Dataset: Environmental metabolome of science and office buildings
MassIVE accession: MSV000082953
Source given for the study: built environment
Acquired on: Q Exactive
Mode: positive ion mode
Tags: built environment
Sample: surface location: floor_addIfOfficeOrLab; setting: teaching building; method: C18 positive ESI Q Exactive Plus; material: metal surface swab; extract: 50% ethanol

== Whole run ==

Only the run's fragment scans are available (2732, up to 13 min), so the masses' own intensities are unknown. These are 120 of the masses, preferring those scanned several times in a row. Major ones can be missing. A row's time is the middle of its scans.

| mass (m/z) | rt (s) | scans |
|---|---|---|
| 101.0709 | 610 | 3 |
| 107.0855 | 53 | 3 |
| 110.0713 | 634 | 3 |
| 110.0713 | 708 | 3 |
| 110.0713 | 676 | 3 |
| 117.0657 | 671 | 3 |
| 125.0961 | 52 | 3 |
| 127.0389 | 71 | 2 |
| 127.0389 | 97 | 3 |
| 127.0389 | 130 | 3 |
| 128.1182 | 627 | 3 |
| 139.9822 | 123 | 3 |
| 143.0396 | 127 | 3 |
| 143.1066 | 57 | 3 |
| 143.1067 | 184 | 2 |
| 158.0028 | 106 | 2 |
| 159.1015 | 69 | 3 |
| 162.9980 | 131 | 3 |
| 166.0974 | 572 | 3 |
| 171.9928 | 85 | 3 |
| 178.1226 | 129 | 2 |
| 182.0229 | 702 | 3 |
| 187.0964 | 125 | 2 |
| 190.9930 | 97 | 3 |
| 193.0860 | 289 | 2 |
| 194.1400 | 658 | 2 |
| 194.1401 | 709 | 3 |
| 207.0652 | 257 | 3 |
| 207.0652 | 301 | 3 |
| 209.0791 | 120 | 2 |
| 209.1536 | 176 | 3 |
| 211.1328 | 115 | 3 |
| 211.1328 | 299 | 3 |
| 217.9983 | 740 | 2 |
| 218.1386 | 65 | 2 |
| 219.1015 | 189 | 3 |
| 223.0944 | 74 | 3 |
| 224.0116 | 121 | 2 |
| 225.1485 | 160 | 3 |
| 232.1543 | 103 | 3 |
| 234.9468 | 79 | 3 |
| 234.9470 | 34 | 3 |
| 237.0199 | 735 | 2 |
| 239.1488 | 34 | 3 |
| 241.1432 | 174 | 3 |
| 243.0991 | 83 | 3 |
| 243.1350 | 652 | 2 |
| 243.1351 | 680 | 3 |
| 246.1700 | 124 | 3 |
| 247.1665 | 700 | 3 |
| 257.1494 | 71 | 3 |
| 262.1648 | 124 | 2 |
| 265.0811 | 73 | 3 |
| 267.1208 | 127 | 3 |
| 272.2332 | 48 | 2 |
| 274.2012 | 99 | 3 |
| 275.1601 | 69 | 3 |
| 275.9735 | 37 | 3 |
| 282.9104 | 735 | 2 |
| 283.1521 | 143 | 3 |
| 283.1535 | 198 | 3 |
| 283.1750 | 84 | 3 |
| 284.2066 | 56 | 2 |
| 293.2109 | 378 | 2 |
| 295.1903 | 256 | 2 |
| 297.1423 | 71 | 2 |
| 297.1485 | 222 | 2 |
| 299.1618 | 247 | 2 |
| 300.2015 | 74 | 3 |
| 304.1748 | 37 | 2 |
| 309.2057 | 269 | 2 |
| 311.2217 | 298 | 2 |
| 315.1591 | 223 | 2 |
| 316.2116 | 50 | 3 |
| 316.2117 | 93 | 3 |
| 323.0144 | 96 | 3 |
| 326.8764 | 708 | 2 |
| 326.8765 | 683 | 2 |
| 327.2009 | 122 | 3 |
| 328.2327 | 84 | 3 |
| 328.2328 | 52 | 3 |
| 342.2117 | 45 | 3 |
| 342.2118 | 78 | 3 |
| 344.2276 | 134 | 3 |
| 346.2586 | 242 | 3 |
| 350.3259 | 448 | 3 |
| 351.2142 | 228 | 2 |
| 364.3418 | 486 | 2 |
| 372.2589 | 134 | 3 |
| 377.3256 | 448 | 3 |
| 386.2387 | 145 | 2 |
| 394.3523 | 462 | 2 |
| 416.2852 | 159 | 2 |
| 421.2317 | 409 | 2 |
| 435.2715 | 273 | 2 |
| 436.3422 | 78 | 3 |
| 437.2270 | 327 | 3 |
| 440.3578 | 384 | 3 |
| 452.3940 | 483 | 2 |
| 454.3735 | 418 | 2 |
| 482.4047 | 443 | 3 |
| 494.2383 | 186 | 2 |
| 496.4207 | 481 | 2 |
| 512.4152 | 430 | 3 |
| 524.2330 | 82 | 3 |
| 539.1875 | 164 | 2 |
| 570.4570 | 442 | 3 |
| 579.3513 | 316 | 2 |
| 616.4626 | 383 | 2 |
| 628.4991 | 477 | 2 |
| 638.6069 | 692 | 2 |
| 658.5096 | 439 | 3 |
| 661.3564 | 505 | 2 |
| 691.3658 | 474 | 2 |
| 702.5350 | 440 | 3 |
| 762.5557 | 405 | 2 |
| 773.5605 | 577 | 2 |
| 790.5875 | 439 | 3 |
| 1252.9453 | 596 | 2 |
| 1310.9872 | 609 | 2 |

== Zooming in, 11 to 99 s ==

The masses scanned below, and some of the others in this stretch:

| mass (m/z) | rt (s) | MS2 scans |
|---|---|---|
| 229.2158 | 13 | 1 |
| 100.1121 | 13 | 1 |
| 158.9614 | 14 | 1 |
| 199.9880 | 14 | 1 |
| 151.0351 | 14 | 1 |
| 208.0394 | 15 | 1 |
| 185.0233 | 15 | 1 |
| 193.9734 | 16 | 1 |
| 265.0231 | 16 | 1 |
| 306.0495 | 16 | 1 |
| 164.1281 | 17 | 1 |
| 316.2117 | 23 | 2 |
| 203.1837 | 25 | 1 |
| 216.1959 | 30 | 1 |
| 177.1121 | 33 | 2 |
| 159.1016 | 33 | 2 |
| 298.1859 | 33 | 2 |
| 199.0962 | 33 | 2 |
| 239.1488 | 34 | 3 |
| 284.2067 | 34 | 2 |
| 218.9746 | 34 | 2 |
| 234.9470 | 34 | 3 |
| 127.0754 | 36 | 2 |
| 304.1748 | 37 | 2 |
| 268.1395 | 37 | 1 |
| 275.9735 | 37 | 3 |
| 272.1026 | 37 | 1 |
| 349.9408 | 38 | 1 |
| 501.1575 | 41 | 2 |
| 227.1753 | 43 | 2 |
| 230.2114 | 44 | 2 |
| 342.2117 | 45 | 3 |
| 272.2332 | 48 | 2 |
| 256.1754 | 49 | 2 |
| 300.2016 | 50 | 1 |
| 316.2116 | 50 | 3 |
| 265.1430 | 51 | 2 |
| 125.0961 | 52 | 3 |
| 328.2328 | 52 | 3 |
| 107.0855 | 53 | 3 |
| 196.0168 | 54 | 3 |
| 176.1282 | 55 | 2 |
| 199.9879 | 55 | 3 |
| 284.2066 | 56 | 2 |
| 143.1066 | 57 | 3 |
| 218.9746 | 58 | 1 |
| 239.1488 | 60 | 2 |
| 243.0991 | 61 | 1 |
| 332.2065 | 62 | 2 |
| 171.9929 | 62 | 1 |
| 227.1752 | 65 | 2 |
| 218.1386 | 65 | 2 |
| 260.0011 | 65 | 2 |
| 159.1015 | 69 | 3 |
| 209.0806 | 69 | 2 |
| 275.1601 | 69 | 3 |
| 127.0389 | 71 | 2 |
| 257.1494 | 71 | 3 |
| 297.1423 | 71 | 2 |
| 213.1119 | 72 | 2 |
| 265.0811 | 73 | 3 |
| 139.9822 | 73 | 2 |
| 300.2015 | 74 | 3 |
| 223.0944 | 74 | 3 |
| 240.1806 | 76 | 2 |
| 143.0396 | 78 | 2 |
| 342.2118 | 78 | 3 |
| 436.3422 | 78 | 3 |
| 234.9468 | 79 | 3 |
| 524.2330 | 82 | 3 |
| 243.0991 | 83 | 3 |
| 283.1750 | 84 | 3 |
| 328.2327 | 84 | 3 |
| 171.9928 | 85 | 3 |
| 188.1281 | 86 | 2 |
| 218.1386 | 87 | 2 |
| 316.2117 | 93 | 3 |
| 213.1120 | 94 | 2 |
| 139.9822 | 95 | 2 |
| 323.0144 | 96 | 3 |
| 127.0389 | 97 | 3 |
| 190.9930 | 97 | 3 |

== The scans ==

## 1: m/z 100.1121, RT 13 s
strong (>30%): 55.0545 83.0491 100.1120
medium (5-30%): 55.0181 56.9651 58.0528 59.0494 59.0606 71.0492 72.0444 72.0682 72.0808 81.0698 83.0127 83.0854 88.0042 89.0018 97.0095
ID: C6H14N+; most likely C6H13N as [M+H]+. No structure assigned.

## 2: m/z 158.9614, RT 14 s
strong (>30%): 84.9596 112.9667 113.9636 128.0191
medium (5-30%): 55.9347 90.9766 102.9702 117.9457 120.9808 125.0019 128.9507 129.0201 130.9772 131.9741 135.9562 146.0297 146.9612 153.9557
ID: Reads as salt cluster ion. Confidence 0.80.

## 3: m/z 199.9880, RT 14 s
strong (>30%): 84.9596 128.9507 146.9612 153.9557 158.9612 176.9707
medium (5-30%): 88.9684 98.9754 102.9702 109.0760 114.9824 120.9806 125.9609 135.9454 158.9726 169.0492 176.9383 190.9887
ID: Reads as inorganic or metal-containing ion. Confidence 0.65.

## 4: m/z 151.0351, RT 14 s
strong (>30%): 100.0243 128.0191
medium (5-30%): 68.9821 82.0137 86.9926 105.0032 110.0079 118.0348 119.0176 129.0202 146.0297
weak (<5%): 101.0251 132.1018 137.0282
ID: Reads as magnesium adduct ion (MgC5H7N2O2+). Confidence 0.79.

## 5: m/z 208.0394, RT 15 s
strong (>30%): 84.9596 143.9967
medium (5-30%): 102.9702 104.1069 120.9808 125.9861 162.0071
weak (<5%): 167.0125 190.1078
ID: Reads as calcium adduct ion (CaC7H10N3O2+). Confidence 0.80.

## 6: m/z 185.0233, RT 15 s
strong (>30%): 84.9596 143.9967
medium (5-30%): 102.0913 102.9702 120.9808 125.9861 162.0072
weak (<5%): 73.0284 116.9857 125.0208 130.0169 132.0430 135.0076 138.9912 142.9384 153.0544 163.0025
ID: Reads as calcium adduct ion (CaC5H9N2O3+). Confidence 0.72.

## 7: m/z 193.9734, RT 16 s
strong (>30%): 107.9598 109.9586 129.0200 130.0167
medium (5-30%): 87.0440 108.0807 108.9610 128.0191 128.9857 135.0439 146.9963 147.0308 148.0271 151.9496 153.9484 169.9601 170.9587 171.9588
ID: No confident formula. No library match.

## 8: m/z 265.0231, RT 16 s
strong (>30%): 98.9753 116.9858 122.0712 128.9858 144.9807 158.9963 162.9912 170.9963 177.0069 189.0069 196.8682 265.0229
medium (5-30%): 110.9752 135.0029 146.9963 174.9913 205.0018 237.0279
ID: Reads as calcium adduct ion (CaC7H13O8+). Confidence 0.97.

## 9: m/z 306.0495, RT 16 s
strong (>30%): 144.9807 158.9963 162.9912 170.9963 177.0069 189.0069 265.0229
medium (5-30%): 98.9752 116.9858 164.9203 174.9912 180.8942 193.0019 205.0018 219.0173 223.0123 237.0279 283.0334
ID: Reads as metal adduct ion. Confidence 0.81.

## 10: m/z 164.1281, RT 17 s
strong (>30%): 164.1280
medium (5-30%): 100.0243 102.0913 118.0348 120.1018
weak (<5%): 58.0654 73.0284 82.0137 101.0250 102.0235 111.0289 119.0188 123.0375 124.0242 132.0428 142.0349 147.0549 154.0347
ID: Best ion formula, uncertain: C7H18NO3+.

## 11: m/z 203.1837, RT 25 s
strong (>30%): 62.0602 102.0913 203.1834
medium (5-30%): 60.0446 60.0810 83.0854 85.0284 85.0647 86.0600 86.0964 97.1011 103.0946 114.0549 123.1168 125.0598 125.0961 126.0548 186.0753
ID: No confident formula. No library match.

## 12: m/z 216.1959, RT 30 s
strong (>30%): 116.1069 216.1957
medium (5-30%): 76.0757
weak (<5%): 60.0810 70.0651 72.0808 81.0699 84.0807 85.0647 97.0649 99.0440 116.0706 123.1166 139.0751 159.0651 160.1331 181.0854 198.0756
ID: C12H26NO2+; most likely C12H25NO2 as [M+H]+. No structure assigned. Confidence 0.96.
Annotated peaks: m/z 216.1957 precursor | m/z 160.1331 C8H18NO2+ loss of C4H8 | m/z 123.1166 C9H15+ | m/z 116.1069 C6H14NO+ | m/z 116.0706 C5H10NO2+ | m/z 99.0440 C5H7O2+ | m/z 85.0647 C5H9O+ | m/z 76.0757 C3H10NO+ | m/z 72.0808 C4H10N+ | m/z 60.0810 C3H10N+
Ranked candidates for C12H25NO2 [M+H]+: 1-(2-hydroxypropyl)-2,2,6,6-tetramethylpiperidin-4-ol, CC(O)CN1C(C)(C)CC(O)CC1(C)C, p=0.07 | 1-(3-hydroxypropyl)-2,2,6,6-tetramethylpiperidin-4-ol, CC1(C)CC(O)CC(C)(C)N1CCCO (in silico), p=0.05 | not listed, p=0.88

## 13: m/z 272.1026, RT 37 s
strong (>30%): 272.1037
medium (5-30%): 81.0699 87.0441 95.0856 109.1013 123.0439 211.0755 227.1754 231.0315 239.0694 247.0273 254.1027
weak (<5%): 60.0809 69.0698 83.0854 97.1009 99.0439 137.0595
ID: Fragments with one fitting formula: 123.0439 C7H7O2+, 109.1013 C8H13+, 99.0439 C5H7O2+, 97.1009 C7H13+, 95.0856 C7H11+, 87.0441 C4H7O2+, 83.0854 C6H11+, 81.0699 C6H9+, 69.0698 C5H9+, 60.0809 C3H10N+. No confident formula. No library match.

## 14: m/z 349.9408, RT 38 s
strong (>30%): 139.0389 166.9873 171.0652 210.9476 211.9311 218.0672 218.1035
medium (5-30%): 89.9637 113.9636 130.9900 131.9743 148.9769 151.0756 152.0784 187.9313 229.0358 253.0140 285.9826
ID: Fragments with one fitting formula: 139.0389 C7H7O3+. No confident formula. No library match.

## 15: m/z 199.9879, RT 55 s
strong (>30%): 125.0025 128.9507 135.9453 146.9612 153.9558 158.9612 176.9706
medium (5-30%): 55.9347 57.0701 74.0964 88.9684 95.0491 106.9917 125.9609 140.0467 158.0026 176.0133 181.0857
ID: Reads as iron adduct ion (FeC5H8N2O3+). Confidence 0.94.

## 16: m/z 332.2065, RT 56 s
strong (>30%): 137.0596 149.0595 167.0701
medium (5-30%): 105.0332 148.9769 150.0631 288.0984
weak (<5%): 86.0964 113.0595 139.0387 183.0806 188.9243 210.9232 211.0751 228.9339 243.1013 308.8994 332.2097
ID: C16H30NO6+; most likely C16H26O6 as [M+NH4]+. No structure assigned. A better scan would help confirm this. Confidence 0.72.
Annotated peaks: m/z 332.2097 precursor | m/z 167.0701 C9H11O3+ | m/z 149.0595 C9H9O2+ | m/z 137.0596 C8H9O2+ | m/z 105.0332 C7H5O+

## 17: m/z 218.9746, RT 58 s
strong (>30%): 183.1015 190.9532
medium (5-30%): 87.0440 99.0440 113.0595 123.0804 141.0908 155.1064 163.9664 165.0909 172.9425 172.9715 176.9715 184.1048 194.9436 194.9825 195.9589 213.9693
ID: No confident formula. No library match.

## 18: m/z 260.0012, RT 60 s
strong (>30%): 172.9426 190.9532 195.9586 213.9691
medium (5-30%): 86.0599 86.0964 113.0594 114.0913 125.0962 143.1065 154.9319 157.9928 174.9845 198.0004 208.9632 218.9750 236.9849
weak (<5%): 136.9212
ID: No confident formula. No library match.

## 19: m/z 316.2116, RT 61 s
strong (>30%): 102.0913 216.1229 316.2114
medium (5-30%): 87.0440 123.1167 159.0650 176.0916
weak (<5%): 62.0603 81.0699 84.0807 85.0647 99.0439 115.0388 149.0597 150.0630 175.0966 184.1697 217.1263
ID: Tentatively COC(=O)CCC(=O)OCCN1C(C)(C)CC(O)CC1(C)C (C16H29NO5, [M+H]+). Confidence 0.63.
Annotated peaks: m/z 316.2114 precursor | m/z 216.1229 C10H18NO4+ | m/z 176.0916 C7H14NO4+ | m/z 159.0650 C7H11O4+ | m/z 149.0597 C9H9O2+ | m/z 123.1167 C9H15+ | m/z 115.0388 C5H7O3+ | m/z 102.0913 C5H12NO+ | m/z 87.0440 C4H7O2+ | m/z 85.0647 C5H9O+ | m/z 84.0807 C5H10N+ | m/z 81.0699 C6H9+
Ranked candidates for C16H29NO5 [M+H]+: COC(=O)CCC(=O)OCCN1C(C)(C)CC(O)CC1(C)C, p=0.63 | C=C(CC(=O)OC)OOCCN1C(C)(C)CC(O)CC1(C)C, p=0.06 | COC(=O)CCC(=O)OCCN1C(C)(C)CCC(O)C1(C)C, p=0.03 | not listed, p=0.28

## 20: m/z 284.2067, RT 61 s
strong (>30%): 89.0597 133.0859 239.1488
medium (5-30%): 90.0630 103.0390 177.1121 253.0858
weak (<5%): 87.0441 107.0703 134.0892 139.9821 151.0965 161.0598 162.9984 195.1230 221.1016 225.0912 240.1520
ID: Tentatively 3,6,9,12,15-Pentaoxaheptadecan-1-ol, CCOCCOCCOCCOCCOCCO (C12H26O6, [M+NH4]+). Confidence 0.53. Likely class: Organooxygen compounds.
Annotated peaks: m/z 239.1488 C10H23O6+ loss of C2H7N | m/z 133.0859 C6H13O3+ | m/z 103.0390 C4H7O3+ | m/z 89.0597 C4H9O2+
Ranked candidates for C12H26O6 [M+NH4]+: 3,6,9,12,15-Pentaoxaheptadecan-1-ol, CCOCCOCCOCCOCCOCCO, p=0.53 | not listed, p=0.47

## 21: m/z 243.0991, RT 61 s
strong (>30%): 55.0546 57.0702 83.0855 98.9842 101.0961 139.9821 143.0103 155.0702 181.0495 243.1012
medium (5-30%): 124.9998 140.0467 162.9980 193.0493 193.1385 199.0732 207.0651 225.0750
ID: Formula candidates: C8H20O6P+ 0.58. The first would be C8H19O6P as [M+H]+. Assuming C8H20O6P+: fragment formulas: 199.0732 C6H16O5P+, 155.0702 C8H11O3+, 143.0103 C2H8O5P+, 124.9998 C2H6O4P+, 101.0961 C6H13O+, 98.9842 H4O4P+, 83.0855 C6H11+, 57.0702 C4H9+, 55.0546 C4H7+. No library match. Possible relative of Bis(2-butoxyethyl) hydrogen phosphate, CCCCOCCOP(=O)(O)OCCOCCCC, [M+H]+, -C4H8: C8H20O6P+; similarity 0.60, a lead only.

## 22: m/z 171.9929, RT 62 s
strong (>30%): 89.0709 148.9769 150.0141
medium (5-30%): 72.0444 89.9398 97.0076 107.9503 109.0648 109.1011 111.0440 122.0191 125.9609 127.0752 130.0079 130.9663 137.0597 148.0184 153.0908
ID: Reads as inorganic or metal-containing ion. Confidence 0.80.

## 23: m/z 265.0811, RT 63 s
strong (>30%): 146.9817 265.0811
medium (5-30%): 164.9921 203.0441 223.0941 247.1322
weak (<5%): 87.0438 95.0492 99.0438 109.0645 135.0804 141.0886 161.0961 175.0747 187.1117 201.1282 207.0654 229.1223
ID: C8H19NaO6P+; most likely C8H19O6P as [M+Na]+. No structure assigned. Confidence 0.86.
Annotated peaks: m/z 265.0811 precursor | m/z 203.0441 C6H13NaO4P+ loss of C2H6O2 | m/z 164.9921 C2H7NaO5P+ | m/z 146.9817 C2H5NaO4P+ | m/z 141.0886 C6H14NaO2+ | m/z 109.0645 C7H9O+ | m/z 99.0438 C5H7O2+ | m/z 95.0492 C6H7O+ | m/z 87.0438 C4H7O2+
Ranked candidates for C8H19O6P [M+Na]+: 2-butoxyethyl 2-hydroxyethyl hydrogen phosphate, CCCCOCCOP(=O)(O)OCCO, p=0.42 | not listed, p=0.58

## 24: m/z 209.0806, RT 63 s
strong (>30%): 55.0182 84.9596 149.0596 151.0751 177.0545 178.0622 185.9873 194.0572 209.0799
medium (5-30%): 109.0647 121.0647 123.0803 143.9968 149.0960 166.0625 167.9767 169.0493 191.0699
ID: Tentatively Sinapaldehyde, COc1cc(C=CC=O)cc(OC)c1O (C11H12O4, [M+H]+). Confidence 0.55.
Annotated peaks: m/z 209.0799 precursor | m/z 194.0572 C10H10O4+• | m/z 191.0699 C11H11O3+ loss of H2O | m/z 178.0622 C10H10O3+• | m/z 177.0545 C10H9O3+ loss of CH4O | m/z 169.0493 C8H9O4+ loss of C3H4 | m/z 166.0625 C9H10O3+• | m/z 151.0751 C9H11O2+ loss of C2H2O2 | m/z 149.0596 C9H9O2+ loss of C2H4O2 | m/z 123.0803 C8H11O+ loss of C3H2O3 | m/z 121.0647 C8H9O+ loss of C3H4O3 | m/z 109.0647 C7H9O+ | m/z 55.0182 C3H3O+
Ranked candidates for C11H12O4 [M+H]+: Sinapaldehyde, COc1cc(C=CC=O)cc(OC)c1O, p=0.55 | not listed, p=0.45

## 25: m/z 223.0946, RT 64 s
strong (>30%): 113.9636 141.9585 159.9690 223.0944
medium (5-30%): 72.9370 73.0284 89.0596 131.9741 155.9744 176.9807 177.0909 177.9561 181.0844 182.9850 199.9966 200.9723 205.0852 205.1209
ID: Best ion formula, uncertain: C10H16NaO4+. Another ion of the same compound would help confirm this. Much of the strong signal is not assigned to this ion.

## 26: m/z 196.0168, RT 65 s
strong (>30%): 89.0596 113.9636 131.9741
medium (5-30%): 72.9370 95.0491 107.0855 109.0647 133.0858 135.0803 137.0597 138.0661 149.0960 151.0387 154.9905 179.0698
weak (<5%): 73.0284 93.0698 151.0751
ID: Reads as iron adduct ion (FeC6H10N3O+). Confidence 0.73.

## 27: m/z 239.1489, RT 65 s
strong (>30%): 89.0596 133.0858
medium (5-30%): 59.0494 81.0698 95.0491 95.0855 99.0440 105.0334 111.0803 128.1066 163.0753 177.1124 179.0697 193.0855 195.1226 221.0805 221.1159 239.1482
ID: [M+H]+ of C10H22O6, probably pentaethylene glycol, OCCOCCOCCOCCOCCO. Confidence 0.84.
Annotated peaks: m/z 239.1482 precursor | m/z 195.1226 C8H19O5+ loss of C2H4O | m/z 177.1124 C8H17O4+ loss of C2H6O2 | m/z 133.0858 C6H13O3+ | m/z 111.0803 C7H11O+ | m/z 105.0334 C7H5O+ | m/z 99.0440 C5H7O2+ | m/z 95.0855 C7H11+ | m/z 95.0491 C6H7O+ | m/z 89.0596 C4H9O2+ | m/z 81.0698 C6H9+ | m/z 59.0494 C3H7O+
Ranked candidates for C10H22O6 [M+H]+: pentaethylene glycol, OCCOCCOCCOCCOCCO, p=0.84 | not listed, p=0.16

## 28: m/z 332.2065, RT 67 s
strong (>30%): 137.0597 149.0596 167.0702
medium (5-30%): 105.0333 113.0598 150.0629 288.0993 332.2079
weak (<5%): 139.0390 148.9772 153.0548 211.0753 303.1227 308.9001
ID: C16H30NO6+; most likely C16H26O6 as [M+NH4]+. No structure assigned. A better scan would help confirm this. Confidence 0.72.
Annotated peaks: m/z 332.2079 precursor | m/z 167.0702 C9H11O3+ | m/z 149.0596 C9H9O2+ | m/z 137.0597 C8H9O2+ | m/z 113.0598 C6H9O2+ | m/z 105.0333 C7H5O+

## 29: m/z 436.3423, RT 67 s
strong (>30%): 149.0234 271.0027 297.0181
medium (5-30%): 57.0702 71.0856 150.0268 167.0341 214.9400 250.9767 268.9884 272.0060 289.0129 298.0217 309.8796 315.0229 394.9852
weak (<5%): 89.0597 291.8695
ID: C26H46NO4+; most likely C26H42O4 as [M+NH4]+. No structure assigned. Much of the strong signal is not assigned to this ion.

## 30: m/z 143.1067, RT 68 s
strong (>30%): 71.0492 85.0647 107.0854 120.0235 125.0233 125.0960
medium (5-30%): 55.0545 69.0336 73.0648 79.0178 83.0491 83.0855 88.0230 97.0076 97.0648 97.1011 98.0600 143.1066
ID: Composition C8H15O2+; not identified further. Confidence 1.00.
Annotated peaks: m/z 143.1066 precursor | m/z 125.0960 C8H13O+ loss of H2O | m/z 107.0854 C8H11+ loss of 2 H2O | m/z 97.1011 C7H13+ loss of CH2O2 | m/z 97.0648 C6H9O+ loss of C2H6O | m/z 85.0647 C5H9O+ loss of C3H6O | m/z 83.0855 C6H11+ loss of C2H4O2 | m/z 83.0491 C5H7O+ loss of C3H8O | m/z 73.0648 C4H9O+ loss of C4H6O | m/z 71.0492 C4H7O+ loss of C4H8O | m/z 69.0336 C4H5O+ loss of C4H10O | m/z 55.0545 C4H7+ loss of C4H8O2

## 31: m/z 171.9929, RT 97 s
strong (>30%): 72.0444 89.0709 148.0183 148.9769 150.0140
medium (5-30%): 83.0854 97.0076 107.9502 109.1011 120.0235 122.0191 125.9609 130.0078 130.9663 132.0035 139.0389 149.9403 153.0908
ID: Reads as inorganic or metal-containing ion. A better scan would help confirm this. Confidence 0.78.

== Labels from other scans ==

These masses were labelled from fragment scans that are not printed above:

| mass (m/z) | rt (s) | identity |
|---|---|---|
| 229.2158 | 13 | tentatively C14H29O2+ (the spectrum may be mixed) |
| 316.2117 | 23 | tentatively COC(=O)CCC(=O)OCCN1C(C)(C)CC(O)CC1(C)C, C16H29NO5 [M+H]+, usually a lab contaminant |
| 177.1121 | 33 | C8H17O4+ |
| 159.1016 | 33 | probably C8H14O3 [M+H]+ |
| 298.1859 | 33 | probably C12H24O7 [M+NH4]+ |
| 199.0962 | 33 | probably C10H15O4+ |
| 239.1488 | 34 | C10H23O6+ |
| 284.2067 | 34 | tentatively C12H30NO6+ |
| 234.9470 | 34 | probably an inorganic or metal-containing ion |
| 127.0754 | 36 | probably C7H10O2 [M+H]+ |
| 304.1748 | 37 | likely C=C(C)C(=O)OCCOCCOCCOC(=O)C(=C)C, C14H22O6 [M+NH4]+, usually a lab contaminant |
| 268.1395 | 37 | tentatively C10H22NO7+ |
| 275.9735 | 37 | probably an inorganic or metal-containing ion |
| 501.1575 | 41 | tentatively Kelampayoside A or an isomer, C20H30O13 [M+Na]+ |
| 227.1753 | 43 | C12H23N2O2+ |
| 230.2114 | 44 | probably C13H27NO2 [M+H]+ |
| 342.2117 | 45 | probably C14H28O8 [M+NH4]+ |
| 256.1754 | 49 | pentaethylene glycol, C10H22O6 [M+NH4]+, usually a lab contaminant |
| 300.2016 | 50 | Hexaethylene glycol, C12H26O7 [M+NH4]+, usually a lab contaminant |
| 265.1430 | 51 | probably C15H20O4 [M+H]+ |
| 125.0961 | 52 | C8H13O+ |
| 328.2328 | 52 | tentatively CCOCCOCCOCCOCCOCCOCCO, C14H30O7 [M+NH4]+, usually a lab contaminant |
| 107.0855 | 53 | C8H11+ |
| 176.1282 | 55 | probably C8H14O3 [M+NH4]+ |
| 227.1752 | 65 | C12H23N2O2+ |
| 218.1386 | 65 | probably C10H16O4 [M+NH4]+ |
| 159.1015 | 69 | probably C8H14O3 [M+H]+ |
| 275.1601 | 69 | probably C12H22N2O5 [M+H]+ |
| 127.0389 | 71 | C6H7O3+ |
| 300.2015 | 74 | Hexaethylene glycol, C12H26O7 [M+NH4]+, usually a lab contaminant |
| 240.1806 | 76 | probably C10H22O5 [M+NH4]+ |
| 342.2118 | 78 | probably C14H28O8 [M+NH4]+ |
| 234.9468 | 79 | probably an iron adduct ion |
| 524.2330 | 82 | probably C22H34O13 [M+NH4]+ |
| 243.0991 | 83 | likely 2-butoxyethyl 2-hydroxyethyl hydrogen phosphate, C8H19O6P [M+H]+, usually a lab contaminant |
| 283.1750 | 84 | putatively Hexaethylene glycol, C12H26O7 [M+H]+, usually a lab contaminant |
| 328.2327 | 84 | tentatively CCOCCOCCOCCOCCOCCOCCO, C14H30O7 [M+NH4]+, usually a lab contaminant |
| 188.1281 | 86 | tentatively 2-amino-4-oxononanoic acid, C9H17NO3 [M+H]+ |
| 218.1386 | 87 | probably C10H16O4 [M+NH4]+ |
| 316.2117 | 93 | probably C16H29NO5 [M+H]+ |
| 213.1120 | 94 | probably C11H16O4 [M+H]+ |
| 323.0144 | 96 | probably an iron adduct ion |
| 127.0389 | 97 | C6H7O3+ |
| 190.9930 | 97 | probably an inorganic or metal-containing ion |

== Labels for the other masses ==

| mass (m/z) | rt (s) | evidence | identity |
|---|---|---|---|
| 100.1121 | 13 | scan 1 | probably C6H13N [M+H]+ |
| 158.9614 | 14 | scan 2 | probably a salt cluster ion |
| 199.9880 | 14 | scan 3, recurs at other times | probably an inorganic or metal-containing ion (perhaps background, or a peak's tail) |
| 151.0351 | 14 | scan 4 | probably a magnesium adduct ion |
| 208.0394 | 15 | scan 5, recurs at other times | probably a calcium adduct ion (perhaps background, or a peak's tail) |
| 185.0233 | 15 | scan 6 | probably a calcium adduct ion |
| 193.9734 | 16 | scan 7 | not assigned |
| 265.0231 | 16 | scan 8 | probably a calcium adduct ion |
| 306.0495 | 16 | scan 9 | probably a metal adduct ion |
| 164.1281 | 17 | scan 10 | tentatively C7H18NO3+ |
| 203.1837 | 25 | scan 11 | not assigned |
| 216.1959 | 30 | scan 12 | probably C12H25NO2 [M+H]+ |
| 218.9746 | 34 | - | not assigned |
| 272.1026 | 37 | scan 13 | not assigned |
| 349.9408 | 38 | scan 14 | not assigned |
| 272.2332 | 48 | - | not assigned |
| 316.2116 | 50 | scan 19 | tentatively COC(=O)CCC(=O)OCCN1C(C)(C)CC(O)CC1(C)C, C16H29NO5 [M+H]+, usually a lab contaminant |
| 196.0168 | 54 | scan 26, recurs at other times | probably an iron adduct ion (perhaps background, or a peak's tail) |
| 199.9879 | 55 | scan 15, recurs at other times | probably an iron adduct ion (perhaps background, or a peak's tail) |
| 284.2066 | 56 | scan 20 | tentatively 3,6,9,12,15-Pentaoxaheptadecan-1-ol, C12H26O6 [M+NH4]+, usually a lab contaminant |
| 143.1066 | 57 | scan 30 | C8H15O2+ |
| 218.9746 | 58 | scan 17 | not assigned |
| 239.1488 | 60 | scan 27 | likely pentaethylene glycol, C10H22O6 [M+H]+, usually a lab contaminant |
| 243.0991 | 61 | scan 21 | not assigned |
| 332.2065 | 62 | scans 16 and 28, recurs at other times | probably C16H26O6 [M+NH4]+ (perhaps background, or a peak's tail) |
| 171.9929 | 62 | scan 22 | probably an inorganic or metal-containing ion |
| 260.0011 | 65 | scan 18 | not assigned |
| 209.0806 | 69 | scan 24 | tentatively Sinapaldehyde, C11H12O4 [M+H]+ |
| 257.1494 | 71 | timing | probably [M+H-H2O]+ of the molecule that gives 275.1601 (C12H22N2O5) |
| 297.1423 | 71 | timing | probably [M+Na]+ of the molecule that gives 275.1601 (C12H22N2O5) |
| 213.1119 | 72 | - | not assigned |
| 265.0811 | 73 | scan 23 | probably C8H19O6P [M+Na]+ |
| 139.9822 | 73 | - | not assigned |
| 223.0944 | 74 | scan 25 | tentatively C10H16NaO4+ (the spectrum may be mixed) |
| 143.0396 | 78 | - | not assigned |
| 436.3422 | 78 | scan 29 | probably C26H42O4 [M+NH4]+ (the spectrum may be mixed) |
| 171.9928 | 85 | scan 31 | probably an inorganic or metal-containing ion |
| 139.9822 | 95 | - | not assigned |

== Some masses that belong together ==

- At 69 s, 3 masses probably come from one molecule, C12H22N2O5: 275.1601 [M+H]+, 297.1423 [M+Na]+ and 257.1494 [M+H-H2O]+.